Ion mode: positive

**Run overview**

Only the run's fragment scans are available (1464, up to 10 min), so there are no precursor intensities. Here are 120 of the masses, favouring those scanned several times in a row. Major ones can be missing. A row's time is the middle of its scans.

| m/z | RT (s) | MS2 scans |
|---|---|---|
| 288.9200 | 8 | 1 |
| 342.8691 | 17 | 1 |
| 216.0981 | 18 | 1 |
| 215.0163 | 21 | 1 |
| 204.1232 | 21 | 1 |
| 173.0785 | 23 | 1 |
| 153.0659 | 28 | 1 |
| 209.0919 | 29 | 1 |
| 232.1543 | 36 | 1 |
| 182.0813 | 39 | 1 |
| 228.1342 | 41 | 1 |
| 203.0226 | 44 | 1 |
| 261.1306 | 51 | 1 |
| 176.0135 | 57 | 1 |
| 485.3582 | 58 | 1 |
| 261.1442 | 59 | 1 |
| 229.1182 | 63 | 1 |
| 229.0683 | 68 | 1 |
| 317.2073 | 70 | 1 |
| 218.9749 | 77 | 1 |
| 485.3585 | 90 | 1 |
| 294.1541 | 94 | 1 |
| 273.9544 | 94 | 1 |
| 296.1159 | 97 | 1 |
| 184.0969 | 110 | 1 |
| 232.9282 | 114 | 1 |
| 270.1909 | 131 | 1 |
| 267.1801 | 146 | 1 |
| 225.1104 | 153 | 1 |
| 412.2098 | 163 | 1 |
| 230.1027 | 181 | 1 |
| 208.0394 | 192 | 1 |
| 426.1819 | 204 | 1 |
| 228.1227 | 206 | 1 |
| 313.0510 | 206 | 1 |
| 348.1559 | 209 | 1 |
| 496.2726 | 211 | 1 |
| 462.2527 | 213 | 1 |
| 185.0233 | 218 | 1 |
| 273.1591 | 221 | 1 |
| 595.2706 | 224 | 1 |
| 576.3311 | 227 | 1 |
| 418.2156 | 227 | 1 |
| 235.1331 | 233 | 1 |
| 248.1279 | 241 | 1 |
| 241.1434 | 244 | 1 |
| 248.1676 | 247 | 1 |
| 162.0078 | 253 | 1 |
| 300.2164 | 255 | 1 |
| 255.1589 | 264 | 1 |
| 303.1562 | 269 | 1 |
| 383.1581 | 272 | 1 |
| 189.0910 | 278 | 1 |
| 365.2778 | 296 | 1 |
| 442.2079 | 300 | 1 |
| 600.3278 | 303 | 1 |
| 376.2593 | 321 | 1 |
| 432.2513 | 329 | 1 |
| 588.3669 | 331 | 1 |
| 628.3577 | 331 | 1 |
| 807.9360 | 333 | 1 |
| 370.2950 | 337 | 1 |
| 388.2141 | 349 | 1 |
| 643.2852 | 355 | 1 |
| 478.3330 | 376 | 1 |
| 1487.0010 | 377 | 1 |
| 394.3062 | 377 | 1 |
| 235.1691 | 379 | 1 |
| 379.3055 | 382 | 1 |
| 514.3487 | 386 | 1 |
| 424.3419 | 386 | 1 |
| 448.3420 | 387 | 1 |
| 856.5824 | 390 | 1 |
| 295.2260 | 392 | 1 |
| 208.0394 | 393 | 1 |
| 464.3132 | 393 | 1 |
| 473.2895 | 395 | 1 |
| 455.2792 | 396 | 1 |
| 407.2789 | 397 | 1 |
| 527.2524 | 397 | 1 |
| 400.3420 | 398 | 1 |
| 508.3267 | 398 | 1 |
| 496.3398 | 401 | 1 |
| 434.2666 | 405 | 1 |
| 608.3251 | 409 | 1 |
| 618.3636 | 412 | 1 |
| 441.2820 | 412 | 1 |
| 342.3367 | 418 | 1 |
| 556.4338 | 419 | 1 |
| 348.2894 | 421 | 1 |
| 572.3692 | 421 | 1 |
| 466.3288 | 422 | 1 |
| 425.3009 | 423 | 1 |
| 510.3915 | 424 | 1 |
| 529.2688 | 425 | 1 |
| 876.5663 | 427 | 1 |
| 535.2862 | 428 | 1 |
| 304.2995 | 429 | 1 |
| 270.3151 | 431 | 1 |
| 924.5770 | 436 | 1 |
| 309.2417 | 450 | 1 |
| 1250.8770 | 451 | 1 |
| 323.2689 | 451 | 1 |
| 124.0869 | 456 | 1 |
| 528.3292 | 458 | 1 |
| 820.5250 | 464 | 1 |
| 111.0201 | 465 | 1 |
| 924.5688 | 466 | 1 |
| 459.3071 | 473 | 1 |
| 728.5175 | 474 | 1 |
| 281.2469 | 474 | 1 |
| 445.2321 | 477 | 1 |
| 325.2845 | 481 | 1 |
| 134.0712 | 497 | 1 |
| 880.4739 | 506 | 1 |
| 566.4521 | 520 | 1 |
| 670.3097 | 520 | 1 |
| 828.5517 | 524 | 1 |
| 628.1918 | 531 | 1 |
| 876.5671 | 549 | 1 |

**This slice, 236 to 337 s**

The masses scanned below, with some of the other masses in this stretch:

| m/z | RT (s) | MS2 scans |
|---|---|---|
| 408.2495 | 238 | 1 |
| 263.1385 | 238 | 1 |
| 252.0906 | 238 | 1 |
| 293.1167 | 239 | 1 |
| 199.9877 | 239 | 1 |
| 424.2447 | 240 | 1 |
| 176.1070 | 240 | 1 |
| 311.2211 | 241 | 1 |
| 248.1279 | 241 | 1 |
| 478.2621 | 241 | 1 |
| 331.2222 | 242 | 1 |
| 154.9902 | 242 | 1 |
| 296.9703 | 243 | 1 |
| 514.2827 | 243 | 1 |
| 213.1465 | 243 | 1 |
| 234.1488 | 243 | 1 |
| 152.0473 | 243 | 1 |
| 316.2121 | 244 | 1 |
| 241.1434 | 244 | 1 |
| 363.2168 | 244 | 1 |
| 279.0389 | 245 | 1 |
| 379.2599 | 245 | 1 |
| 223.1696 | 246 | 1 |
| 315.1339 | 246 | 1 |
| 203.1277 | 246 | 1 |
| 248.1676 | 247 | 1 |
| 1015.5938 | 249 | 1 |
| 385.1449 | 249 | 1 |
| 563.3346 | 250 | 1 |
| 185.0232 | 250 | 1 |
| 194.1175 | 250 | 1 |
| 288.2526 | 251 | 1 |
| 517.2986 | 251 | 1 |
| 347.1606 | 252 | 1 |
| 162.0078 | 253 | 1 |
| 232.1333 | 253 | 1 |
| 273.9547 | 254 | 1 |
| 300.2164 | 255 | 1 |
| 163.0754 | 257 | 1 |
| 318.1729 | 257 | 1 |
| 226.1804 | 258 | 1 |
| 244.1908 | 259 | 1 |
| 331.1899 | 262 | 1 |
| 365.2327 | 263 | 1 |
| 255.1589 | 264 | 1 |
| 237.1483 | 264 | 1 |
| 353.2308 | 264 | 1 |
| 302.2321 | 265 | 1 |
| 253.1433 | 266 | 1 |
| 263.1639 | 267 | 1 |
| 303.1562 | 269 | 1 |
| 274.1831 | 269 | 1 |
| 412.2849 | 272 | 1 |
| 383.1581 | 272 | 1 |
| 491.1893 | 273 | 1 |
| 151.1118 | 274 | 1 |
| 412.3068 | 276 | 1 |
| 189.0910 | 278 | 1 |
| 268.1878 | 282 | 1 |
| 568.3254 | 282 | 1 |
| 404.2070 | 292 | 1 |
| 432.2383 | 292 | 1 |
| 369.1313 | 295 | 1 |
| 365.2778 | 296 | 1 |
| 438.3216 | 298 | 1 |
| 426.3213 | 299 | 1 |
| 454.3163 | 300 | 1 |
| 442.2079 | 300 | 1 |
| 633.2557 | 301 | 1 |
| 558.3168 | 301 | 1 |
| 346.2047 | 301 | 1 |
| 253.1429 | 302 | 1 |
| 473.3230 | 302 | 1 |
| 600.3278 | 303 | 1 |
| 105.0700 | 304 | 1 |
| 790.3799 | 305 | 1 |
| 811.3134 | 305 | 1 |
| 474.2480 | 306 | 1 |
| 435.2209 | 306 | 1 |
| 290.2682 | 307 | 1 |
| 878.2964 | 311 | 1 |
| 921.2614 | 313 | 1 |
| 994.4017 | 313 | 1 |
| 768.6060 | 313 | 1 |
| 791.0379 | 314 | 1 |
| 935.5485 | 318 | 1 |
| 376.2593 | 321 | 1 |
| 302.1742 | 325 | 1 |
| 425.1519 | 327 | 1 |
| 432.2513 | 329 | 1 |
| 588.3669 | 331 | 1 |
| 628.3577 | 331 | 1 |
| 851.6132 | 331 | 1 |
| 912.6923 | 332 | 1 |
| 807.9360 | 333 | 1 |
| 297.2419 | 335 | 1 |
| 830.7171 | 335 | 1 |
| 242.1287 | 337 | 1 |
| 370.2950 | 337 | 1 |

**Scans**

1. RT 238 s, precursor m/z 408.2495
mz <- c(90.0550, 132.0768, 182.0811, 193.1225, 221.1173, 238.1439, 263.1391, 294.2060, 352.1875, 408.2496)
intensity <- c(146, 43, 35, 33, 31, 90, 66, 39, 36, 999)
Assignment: Mass differences fit C4H8 to 352.1875. Candidate ion formulas, none certain: C21H34N3O5+ 0.67. The first would be C21H33N3O5 as [M+H]+. Assuming C21H34N3O5+: peaks explained: 352.1875 C17H26N3O5+, 294.2060 C17H28NO3+, 263.1391 C14H19N2O3+, 238.1439 C13H20NO3+, 221.1173 C13H17O3+, 193.1225 C12H17O2+, 182.0811 C9H12NO3+, 132.0768 C4H10N3O2+, 90.0550 C3H8NO2+.

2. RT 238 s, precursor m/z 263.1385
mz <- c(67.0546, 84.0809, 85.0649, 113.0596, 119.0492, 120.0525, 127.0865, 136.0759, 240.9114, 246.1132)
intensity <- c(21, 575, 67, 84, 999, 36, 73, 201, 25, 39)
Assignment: Level 4: C14H19N2O3+.
Peak formulas, by exact mass:
- 84.0809 = C5H10N+
- 85.0649 = C5H9O+
- 113.0596 = C6H9O2+
- 119.0492 = C8H7O+
- 127.0865 = C6H11N2O+
- 136.0759 = C8H10NO+

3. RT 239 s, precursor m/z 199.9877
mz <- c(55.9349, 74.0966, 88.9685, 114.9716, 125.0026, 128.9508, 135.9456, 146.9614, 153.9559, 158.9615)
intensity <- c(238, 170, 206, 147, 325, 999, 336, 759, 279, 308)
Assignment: Reads as inorganic or metal-containing ion.

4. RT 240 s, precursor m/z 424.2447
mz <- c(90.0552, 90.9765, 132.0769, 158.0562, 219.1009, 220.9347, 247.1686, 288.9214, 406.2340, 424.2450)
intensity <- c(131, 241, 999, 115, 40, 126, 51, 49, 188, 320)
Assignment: Tentative composition C21H34N3O6+. Likely class: Carboxylic acids and derivatives.
Peak formulas, by exact mass:
- 90.0552 = C3H8NO2+
- 132.0769 = C4H10N3O2+
- 158.0562 = C5H8N3O3+
- 247.1686 = C16H23O2+
- 406.2340 = C21H32N3O5+
- 424.2450 = precursor

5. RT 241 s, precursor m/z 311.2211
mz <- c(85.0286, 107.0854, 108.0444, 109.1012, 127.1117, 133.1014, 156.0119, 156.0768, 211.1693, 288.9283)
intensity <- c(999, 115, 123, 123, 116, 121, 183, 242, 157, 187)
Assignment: Tentative composition C18H31O4+. Another ion of the same compound would help confirm this.
Peak formulas, by exact mass:
- 85.0286 = C4H5O2+
- 107.0854 = C8H11+
- 109.1012 = C8H13+
- 127.1117 = C8H15O+
- 133.1014 = C10H13+
- 211.1693 = C13H23O2+

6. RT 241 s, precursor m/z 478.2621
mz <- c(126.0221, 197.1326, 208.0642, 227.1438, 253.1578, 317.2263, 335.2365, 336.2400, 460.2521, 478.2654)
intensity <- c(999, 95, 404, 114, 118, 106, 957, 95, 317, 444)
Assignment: Composition C26H40NO5S+; not identified further. Likely class: Steroids and steroid derivatives.
Peak formulas, by exact mass:
- 126.0221 = C2H8NO3S+
- 197.1326 = C15H17+
- 208.0642 = C7H14NO4S+
- 227.1438 = C16H19O+
- 253.1578 = C18H21O+
- 317.2263 = C24H29+
- 335.2365 = C24H31O+
- 460.2521 = C26H38NO4S+
- 478.2654 = precursor

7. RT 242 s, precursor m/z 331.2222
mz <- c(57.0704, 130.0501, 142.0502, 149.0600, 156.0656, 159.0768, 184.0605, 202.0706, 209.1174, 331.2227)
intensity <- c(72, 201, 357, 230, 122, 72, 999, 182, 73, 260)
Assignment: C16H31N2O5+; most likely C16H30N2O5 as [M+H]+. No structure assigned. Likely class: Carboxylic acids and derivatives.
Candidates for C16H30N2O5 [M+H]+, with the chance of each:
- 10% CCCCC(CC)COC(=O)CCNC(CCC(N)=O)C(=O)O (in silico)
- 3% CCCCCCCCOC(=O)CCNC(CCC(N)=O)C(=O)O (in silico)
- 87% other
Peak formulas, by exact mass:
- 57.0704 = C4H9+
- 130.0501 = C5H8NO3+
- 142.0502 = C6H8NO3+
- 149.0600 = C9H9O2+
- 156.0656 = C7H10NO3+
- 159.0768 = C6H11N2O3+
- 202.0706 = C8H12NO5+
- 331.2227 = precursor

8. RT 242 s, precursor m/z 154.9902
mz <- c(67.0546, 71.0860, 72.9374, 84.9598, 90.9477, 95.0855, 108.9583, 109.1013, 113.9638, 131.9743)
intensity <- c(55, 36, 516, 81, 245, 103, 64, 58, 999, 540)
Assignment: Reads as inorganic or metal-containing ion.

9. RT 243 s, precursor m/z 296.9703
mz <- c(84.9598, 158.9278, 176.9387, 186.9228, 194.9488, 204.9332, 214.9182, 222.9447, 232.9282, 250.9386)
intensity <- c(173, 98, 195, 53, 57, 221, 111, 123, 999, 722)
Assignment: Reads as inorganic or metal-containing ion.

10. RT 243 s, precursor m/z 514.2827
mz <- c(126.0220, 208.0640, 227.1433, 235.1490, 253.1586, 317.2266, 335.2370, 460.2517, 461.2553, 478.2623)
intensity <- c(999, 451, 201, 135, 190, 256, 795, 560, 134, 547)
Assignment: Tentatively 7-oxo-taurodeoxycholate, CC(CCC(=O)NCCS(=O)(=O)O)C1CCC2C3C(=O)CC4CC(O)CCC4(C)C3CC(O)C12C (C26H43NO7S, [M+H]+). Likely class: Steroids and steroid derivatives.
Candidates for C26H43NO7S [M+H]+, with the chance of each:
- 54% 7-oxo-taurodeoxycholate, CC(CCC(=O)NCCS(=O)(=O)O)C1CCC2C3C(=O)CC4CC(O)CCC4(C)C3CC(O)C12C
- 46% other
Peak formulas, by exact mass:
- 126.0220 = C2H8NO3S+
- 208.0640 = C7H14NO4S+
- 227.1433 = C16H19O+
- 235.1490 = C18H19+
- 253.1586 = C18H21O+
- 317.2266 = C24H29+
- 335.2370 = C24H31O+
- 460.2517 = C26H38NO4S+
- 478.2623 = C26H40NO5S+

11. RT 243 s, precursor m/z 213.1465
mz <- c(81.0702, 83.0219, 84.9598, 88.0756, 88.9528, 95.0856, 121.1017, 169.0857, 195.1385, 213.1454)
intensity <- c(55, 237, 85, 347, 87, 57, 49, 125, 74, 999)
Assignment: No annotation.

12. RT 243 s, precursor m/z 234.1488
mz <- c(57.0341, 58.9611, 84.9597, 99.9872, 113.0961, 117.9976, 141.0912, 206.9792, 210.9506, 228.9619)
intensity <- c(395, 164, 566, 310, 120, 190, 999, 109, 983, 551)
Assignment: Tentative composition C14H20NO2+.

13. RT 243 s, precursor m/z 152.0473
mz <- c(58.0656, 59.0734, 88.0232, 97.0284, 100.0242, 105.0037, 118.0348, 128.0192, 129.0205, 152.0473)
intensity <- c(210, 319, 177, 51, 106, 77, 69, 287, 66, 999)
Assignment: Tentative composition C6H11KNO+. Another ion of the same compound would help confirm this.

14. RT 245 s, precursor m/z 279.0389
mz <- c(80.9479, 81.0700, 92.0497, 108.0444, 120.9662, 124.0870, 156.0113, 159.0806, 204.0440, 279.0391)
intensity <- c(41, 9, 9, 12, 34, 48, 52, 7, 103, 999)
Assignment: Low-mass fragments fit 124.0870 C6H10N3+, 108.0444 C6H6NO+, 92.0497 C6H6N+.

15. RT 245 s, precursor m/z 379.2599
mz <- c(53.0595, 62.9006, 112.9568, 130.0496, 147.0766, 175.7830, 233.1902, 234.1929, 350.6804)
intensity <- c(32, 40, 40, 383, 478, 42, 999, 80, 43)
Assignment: Low-mass fragments fit 147.0766 C5H11N2O3+, 130.0496 C5H8NO3+. Candidate ion formulas, none certain: C21H35N2O4+ 0.40.

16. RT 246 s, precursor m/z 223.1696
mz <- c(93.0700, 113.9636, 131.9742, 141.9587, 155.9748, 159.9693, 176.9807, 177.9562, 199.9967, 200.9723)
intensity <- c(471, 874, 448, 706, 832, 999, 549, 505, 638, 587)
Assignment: Composition C14H23O2+; not identified further. This scan alone may not settle the call. Much of the strong signal is not assigned to this ion.

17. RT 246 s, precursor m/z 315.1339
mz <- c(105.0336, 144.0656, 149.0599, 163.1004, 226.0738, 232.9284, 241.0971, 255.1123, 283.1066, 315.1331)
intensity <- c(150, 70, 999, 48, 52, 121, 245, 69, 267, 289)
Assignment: Tentative composition C17H19N2O4+.
Peak formulas, by exact mass:
- 105.0336 = C7H5O+
- 144.0656 = C6H10NO3+
- 149.0599 = C9H9O2+
- 241.0971 = C14H13N2O2+
- 255.1123 = C15H15N2O2+
- 283.1066 = C16H15N2O3+
- 315.1331 = precursor

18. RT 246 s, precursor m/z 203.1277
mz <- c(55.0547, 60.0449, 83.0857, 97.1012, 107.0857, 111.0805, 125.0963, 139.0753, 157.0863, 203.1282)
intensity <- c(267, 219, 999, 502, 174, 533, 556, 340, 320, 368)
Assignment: Tentatively Sebacic acid, O=C(O)CCCCCCCCC(=O)O or a related isomer (C10H18O4, [M+H]+).
Peak formulas, by exact mass:
- 55.0547 = C4H7+
- 83.0857 = C6H11+
- 97.1012 = C7H13+
- 107.0857 = C8H11+
- 111.0805 = C7H11O+
- 125.0963 = C8H13O+
- 139.0753 = C8H11O2+
- 157.0863 = C8H13O3+
- 203.1282 = precursor

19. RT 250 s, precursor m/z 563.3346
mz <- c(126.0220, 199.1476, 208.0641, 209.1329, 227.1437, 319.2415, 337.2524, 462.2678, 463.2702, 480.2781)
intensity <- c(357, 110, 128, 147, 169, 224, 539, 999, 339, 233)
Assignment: C27H51N2O8S+; most likely C27H47NO8S as [M+NH4]+. No structure assigned. Likely class: Steroids and steroid derivatives.
Candidates for C27H47NO8S [M+NH4]+, with the chance of each:
- 11% CC(CCC(=O)NCCS(=O)(=O)O)C1CCC2C3C(O)CC4CC(OCO)CCC4(C)C3CC(O)C12C (in silico)
- 3% CC(CCC(=O)NCCS(=O)(=O)O)C1CCC2C3C(OCO)CC4CC(O)CCC4(C)C3CC(O)C12C (in silico)
- 86% other
Peak formulas, by exact mass:
- 126.0220 = C2H8NO3S+
- 199.1476 = C15H19+
- 208.0641 = C7H14NO4S+
- 209.1329 = C16H17+
- 227.1437 = C16H19O+
- 462.2678 = C26H40NO4S+
- 480.2781 = C26H42NO5S+

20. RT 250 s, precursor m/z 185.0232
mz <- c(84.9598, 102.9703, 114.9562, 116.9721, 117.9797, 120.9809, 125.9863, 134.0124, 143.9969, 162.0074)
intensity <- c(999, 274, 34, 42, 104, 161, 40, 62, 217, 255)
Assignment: Reads as calcium adduct ion (CaC5H9N2O3+).

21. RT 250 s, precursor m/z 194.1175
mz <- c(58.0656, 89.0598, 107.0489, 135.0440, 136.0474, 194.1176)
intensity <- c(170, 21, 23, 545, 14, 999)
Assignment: Tentatively (4-carboxyphenyl)methyl-trimethylazanium, C[N+](C)(C)Cc1ccc(C(=O)O)cc1 (C11H16NO2, [M]+).
Candidates for C11H16NO2 [M]+, with the chance of each:
- 58% (4-carboxyphenyl)methyl-trimethylazanium, C[N+](C)(C)Cc1ccc(C(=O)O)cc1
- 6% (3-carboxyphenyl)methyl-trimethylazanium, C[N+](C)(C)Cc1cccc(C(=O)O)c1
- 36% other
Peak formulas, by exact mass:
- 58.0656 = C3H8N+
- 107.0489 = C7H7O+
- 135.0440 = C8H7O2+
- 194.1176 = precursor

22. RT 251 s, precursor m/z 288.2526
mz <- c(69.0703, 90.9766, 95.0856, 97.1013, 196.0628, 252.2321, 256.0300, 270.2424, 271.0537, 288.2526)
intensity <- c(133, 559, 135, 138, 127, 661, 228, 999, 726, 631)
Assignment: C16H34NO3+; most likely C16H33NO3 as [M+H]+. No structure assigned. This scan alone may not settle the call.
Peak formulas, by exact mass:
- 69.0703 = C5H9+
- 95.0856 = C7H11+
- 97.1013 = C7H13+
- 252.2321 = C16H30NO+
- 270.2424 = C16H32NO2+
- 288.2526 = precursor

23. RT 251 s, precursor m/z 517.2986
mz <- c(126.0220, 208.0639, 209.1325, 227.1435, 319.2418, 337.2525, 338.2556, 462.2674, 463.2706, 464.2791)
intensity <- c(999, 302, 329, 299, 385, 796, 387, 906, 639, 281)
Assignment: Tentative composition C22H41N6O8+. This spectrum alone may not be enough to confirm it.
Peak formulas, by exact mass:
- 208.0639 = C13H8N2O+•
- 209.1325 = C16H17+
- 227.1435 = C16H19O+
- 462.2674 = C20H38N4O8+•

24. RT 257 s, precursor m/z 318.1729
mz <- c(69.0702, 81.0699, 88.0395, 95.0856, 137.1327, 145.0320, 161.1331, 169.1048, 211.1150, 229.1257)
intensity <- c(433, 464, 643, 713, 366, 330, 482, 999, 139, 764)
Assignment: C15H28NO4S+; most likely C15H27NO4S as [M+H]+. No structure assigned. Likely class: Carboxylic acids and derivatives.
Candidates for C15H27NO4S [M+H]+, with the chance of each:
- 5% CCCCCCC=CCC(CC(=O)O)SCC(N)C(=O)O (in silico)
- 5% CCCCCCCC1CC(SCC(N)C(=O)O)CC(=O)O1 (in silico)
- 90% other
Peak formulas, by exact mass:
- 69.0702 = C5H9+
- 81.0699 = C6H9+
- 88.0395 = C3H6NO2+
- 95.0856 = C7H11+
- 137.1327 = C10H17+
- 145.0320 = C6H9O2S+
- 161.1331 = C12H17+
- 169.1048 = C10H17S+
- 211.1150 = C12H19OS+
- 229.1257 = C12H21O2S+

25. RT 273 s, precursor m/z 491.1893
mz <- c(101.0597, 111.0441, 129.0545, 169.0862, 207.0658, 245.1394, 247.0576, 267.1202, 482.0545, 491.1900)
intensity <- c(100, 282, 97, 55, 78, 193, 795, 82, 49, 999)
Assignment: C23H32NaO10+; most likely C23H32O10 as [M+Na]+. No structure assigned.
Candidates for C23H32O10 [M+Na]+, with the chance of each:
- 18% CC(O)COC(=O)CCCCC(=O)OC(C)COC(=O)c1ccccc1C(=O)OC(C)CO
- 82% other
Peak formulas, by exact mass:
- 101.0597 = C5H9O2+
- 111.0441 = C6H7O2+
- 129.0545 = C6H9O3+
- 169.0862 = C9H13O3+
- 207.0658 = C11H11O4+
- 245.1394 = C12H21O5+
- 247.0576 = C11H12NaO5+
- 267.1202 = C12H20NaO5+
- 491.1900 = precursor

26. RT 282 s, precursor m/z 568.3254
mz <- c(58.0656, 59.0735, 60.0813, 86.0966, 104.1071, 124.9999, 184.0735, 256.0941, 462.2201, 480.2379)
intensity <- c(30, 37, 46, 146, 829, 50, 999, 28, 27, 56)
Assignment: A weak lead: PC 18:1;O2, C26H50NO10P, [M+H]+.
Peak formulas, by exact mass:
- 60.0813 = C3H10N+
- 86.0966 = C5H12N+
- 104.1071 = C5H14NO+
- 124.9999 = C2H6O4P+
- 184.0735 = C5H15NO4P+
- 480.2379 = C21H39NO9P+

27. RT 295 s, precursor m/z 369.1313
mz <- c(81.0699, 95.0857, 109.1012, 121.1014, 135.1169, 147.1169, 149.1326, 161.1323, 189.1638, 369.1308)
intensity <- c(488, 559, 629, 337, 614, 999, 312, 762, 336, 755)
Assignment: Low-mass fragments fit 161.1323 C12H17+, 149.1326 C11H17+, 147.1169 C11H15+, 135.1169 C10H15+, 121.1014 C9H13+, 109.1012 C8H13+, 95.0857 C7H11+, 81.0699 C6H9+.

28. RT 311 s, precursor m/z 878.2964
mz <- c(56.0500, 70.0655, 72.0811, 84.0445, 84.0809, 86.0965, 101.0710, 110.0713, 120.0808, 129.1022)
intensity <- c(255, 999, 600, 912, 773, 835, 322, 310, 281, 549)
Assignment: Low-mass fragments fit 129.1022 C6H13N2O+, 120.0808 C8H10N+, 110.0713 C5H8N3+, 101.0710 C4H9N2O+, 86.0965 C5H12N+, 84.0809 C5H10N+, 84.0445 C4H6NO+, 72.0811 C4H10N+, 70.0655 C4H8N+, 56.0500 C3H6N+. Possible markers: 120.0808 (phenylalanine immonium), 110.0713 (histidine immonium), 86.0965 (leucine or isoleucine immonium).

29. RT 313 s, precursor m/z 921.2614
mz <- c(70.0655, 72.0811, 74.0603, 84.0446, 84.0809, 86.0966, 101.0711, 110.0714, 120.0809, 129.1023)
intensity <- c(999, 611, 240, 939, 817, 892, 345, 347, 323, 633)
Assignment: Low-mass fragments fit 129.1023 C6H13N2O+, 120.0809 C8H10N+, 110.0714 C5H8N3+, 101.0711 C4H9N2O+, 86.0966 C5H12N+, 84.0809 C5H10N+, 84.0446 C4H6NO+, 74.0603 C3H8NO+, 72.0811 C4H10N+, 70.0655 C4H8N+. Possible markers: 120.0809 (phenylalanine immonium), 110.0714 (histidine immonium), 86.0966 (leucine or isoleucine immonium).

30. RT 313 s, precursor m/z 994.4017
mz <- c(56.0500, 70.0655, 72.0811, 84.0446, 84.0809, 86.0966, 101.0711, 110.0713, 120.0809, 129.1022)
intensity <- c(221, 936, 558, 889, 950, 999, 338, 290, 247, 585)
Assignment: Low-mass fragments fit 129.1022 C6H13N2O+, 120.0809 C8H10N+, 110.0713 C5H8N3+, 101.0711 C4H9N2O+, 86.0966 C5H12N+, 84.0809 C5H10N+, 84.0446 C4H6NO+, 72.0811 C4H10N+, 70.0655 C4H8N+, 56.0500 C3H6N+. Possible markers: 120.0809 (phenylalanine immonium), 110.0713 (histidine immonium), 86.0966 (leucine or isoleucine immonium).

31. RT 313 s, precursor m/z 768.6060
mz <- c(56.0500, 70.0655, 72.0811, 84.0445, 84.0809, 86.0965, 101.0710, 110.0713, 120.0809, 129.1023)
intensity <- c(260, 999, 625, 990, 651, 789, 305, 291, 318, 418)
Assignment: Low-mass fragments fit 129.1023 C6H13N2O+, 120.0809 C8H10N+, 110.0713 C5H8N3+, 101.0710 C4H9N2O+, 86.0965 C5H12N+, 84.0809 C5H10N+, 84.0445 C4H6NO+, 72.0811 C4H10N+, 70.0655 C4H8N+, 56.0500 C3H6N+. Possible markers: 120.0809 (phenylalanine immonium), 110.0713 (histidine immonium), 84.0809 (lysine or pipecolate immonium).

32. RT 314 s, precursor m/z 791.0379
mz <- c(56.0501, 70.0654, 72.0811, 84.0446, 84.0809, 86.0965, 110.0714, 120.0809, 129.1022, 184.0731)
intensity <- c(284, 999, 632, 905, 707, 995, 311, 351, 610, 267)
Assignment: Low-mass fragments fit 129.1022 C6H13N2O+, 120.0809 C8H10N+, 110.0714 C5H8N3+, 86.0965 C5H12N+, 84.0809 C5H10N+, 84.0446 C4H6NO+, 72.0811 C4H10N+, 70.0654 C4H8N+, 56.0501 C3H6N+. Possible markers: 120.0809 (phenylalanine immonium), 110.0714 (histidine immonium), 84.0809 (lysine or pipecolate immonium).

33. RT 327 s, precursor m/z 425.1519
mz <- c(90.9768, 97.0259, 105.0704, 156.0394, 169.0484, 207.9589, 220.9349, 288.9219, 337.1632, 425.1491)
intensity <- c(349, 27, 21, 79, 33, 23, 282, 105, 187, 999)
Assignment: Low-mass fragments fit 105.0704 C8H9+.

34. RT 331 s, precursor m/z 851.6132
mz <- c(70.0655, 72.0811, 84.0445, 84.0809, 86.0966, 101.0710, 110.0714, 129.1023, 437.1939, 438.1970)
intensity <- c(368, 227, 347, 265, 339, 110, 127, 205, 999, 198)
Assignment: Low-mass fragments fit 129.1023 C6H13N2O+, 110.0714 C5H8N3+, 101.0710 C4H9N2O+, 86.0966 C5H12N+, 84.0809 C5H10N+, 84.0445 C4H6NO+, 72.0811 C4H10N+, 70.0655 C4H8N+. Possible markers: 84.0809 (lysine or pipecolate immonium), 84.0445 (glutamate or glutamine fragment), 70.0655 (proline immonium).

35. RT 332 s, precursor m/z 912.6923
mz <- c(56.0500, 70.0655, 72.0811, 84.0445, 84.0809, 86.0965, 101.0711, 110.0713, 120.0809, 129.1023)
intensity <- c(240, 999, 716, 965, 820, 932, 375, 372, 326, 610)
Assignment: Low-mass fragments fit 129.1023 C6H13N2O+, 120.0809 C8H10N+, 110.0713 C5H8N3+, 101.0711 C4H9N2O+, 86.0965 C5H12N+, 84.0809 C5H10N+, 84.0445 C4H6NO+, 72.0811 C4H10N+, 70.0655 C4H8N+, 56.0500 C3H6N+. Possible markers: 120.0809 (phenylalanine immonium), 110.0713 (histidine immonium), 84.0809 (lysine or pipecolate immonium).

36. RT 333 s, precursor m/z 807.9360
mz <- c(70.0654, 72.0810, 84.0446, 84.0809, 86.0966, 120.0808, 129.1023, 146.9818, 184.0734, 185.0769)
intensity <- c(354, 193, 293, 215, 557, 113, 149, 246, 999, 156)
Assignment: Low-mass fragments fit 129.1023 C6H13N2O+, 120.0808 C8H10N+, 86.0966 C5H12N+, 84.0809 C5H10N+, 84.0446 C4H6NO+, 72.0810 C4H10N+, 70.0654 C4H8N+. Possible markers: 84.0809 (lysine or pipecolate immonium), 84.0446 (glutamate or glutamine fragment), 70.0654 (proline immonium).

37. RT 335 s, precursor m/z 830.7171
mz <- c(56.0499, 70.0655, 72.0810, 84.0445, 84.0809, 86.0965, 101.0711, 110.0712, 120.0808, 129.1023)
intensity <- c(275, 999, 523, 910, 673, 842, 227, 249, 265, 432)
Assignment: Low-mass fragments fit 129.1023 C6H13N2O+, 120.0808 C8H10N+, 110.0712 C5H8N3+, 101.0711 C4H9N2O+, 86.0965 C5H12N+, 84.0809 C5H10N+, 84.0445 C4H6NO+, 72.0810 C4H10N+, 70.0655 C4H8N+, 56.0499 C3H6N+. Possible markers: 120.0808 (phenylalanine immonium), 110.0712 (histidine immonium), 84.0809 (lysine or pipecolate immonium).

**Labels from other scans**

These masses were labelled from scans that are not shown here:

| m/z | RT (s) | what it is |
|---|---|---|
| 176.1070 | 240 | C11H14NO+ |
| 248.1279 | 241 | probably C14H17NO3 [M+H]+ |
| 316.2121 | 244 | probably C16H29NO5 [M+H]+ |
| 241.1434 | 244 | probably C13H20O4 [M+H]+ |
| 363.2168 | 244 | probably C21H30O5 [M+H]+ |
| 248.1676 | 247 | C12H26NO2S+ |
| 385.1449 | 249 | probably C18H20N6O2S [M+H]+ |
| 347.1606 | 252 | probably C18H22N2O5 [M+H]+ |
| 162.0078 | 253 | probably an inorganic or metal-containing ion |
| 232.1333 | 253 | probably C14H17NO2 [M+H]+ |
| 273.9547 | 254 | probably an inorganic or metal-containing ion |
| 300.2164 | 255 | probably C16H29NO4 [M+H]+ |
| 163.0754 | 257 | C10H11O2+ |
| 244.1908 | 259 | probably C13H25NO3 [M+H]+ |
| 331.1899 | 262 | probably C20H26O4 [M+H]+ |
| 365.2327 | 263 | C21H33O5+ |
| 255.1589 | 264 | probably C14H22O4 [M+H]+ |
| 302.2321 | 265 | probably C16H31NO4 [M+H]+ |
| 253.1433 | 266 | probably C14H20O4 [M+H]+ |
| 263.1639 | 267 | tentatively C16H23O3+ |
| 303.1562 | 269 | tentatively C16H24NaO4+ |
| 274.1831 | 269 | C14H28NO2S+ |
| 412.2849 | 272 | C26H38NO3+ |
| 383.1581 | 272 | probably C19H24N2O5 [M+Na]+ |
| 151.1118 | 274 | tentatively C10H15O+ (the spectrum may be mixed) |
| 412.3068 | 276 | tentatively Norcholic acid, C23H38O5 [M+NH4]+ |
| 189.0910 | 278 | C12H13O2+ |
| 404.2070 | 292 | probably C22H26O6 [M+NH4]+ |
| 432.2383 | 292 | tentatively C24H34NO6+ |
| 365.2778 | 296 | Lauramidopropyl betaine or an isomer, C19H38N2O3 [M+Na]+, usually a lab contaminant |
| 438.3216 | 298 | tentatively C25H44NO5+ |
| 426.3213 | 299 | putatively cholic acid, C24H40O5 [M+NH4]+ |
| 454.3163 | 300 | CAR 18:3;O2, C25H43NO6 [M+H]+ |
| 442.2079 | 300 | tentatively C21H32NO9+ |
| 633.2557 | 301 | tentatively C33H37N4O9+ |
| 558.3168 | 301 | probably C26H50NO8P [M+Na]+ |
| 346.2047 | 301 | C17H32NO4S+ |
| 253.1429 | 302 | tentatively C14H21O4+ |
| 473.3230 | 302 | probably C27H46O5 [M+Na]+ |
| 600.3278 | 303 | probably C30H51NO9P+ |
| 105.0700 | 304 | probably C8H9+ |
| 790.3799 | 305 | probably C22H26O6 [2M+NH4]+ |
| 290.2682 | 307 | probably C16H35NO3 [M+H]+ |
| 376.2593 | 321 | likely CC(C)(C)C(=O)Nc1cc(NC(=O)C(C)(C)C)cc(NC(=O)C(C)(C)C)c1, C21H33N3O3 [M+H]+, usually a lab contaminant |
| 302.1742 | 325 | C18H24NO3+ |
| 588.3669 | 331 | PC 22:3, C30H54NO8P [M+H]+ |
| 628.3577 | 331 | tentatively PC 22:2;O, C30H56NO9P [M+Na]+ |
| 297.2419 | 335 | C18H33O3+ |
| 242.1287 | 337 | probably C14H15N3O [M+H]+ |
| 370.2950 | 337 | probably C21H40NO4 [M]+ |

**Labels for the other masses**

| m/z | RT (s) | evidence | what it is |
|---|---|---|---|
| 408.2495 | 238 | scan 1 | no label |
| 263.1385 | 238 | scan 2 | C14H19N2O3+ |
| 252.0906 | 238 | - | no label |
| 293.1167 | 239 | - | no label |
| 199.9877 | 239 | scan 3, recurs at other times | probably an inorganic or metal-containing ion (perhaps background, or a peak's tail) |
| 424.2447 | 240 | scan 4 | tentatively C21H34N3O6+ |
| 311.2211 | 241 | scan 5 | tentatively C18H31O4+ |
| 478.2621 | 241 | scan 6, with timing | probably [M+H-2H2O]+ of the molecule that gives 514.2827 (tentatively 7-oxo-taurodeoxycholate) |
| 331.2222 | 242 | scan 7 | probably C16H30N2O5 [M+H]+ |
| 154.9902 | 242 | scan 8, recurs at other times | probably an inorganic or metal-containing ion (perhaps background, or a peak's tail) |
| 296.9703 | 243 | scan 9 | probably an inorganic or metal-containing ion |
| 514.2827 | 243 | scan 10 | tentatively 7-oxo-taurodeoxycholate, C26H43NO7S [M+H]+ |
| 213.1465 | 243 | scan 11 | no label |
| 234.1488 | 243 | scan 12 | tentatively C14H20NO2+ |
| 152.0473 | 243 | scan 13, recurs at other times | tentatively C6H11KNO+ (perhaps background, or a peak's tail) |
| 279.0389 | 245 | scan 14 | no label |
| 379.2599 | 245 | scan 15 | no label |
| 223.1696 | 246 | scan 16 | probably C14H23O2+ (the spectrum may be mixed) |
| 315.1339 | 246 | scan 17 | tentatively C17H19N2O4+ |
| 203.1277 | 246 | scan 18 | tentatively Sebacic acid or an isomer, C10H18O4 [M+H]+ |
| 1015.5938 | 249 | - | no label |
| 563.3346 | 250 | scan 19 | probably C27H47NO8S [M+NH4]+ |
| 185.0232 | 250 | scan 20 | probably a calcium adduct ion |
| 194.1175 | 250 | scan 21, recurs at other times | tentatively (4-carboxyphenyl)methyl-trimethylazanium, C11H16NO2 [M]+, usually a lab contaminant (perhaps background, or a peak's tail) |
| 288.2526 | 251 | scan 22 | probably C16H33NO3 [M+H]+ |
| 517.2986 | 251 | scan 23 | tentatively C22H41N6O8+ |
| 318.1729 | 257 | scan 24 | probably C15H27NO4S [M+H]+ |
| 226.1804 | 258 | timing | probably [M+H-H2O]+ of the molecule that gives 244.1908 (C13H25NO3) |
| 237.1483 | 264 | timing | probably [M+H-H2O]+ of the molecule that gives 255.1589 (C14H22O4) |
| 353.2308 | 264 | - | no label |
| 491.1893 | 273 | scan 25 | probably C23H32O10 [M+Na]+ |
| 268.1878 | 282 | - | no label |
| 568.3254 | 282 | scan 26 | tentatively PC 18:1;O2, C26H50NO10P [M+H]+ |
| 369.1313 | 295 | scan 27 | no label |
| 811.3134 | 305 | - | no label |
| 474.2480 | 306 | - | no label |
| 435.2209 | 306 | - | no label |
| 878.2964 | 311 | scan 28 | no label |
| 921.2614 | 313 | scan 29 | no label |
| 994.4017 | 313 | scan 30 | no label |
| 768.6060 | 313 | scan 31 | no label |
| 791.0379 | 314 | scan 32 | no label |
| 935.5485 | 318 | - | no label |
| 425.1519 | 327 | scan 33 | no label |
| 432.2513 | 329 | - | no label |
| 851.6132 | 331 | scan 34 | no label |
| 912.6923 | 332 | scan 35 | no label |
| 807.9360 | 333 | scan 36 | no label |
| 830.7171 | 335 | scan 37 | no label |

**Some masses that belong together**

- At 243 s, 2 masses probably come from one molecule, tentatively 7-oxo-taurodeoxycholate (C26H43NO7S): 514.2827 [M+H]+ and 478.2621 [M+H-2H2O]+.
- At 259 s, 2 masses probably come from one molecule, C13H25NO3: 244.1908 [M+H]+ and 226.1804 [M+H-H2O]+.
- At 264 s, 2 masses probably come from one molecule, C14H22O4: 255.1589 [M+H]+ and 237.1483 [M+H-H2O]+.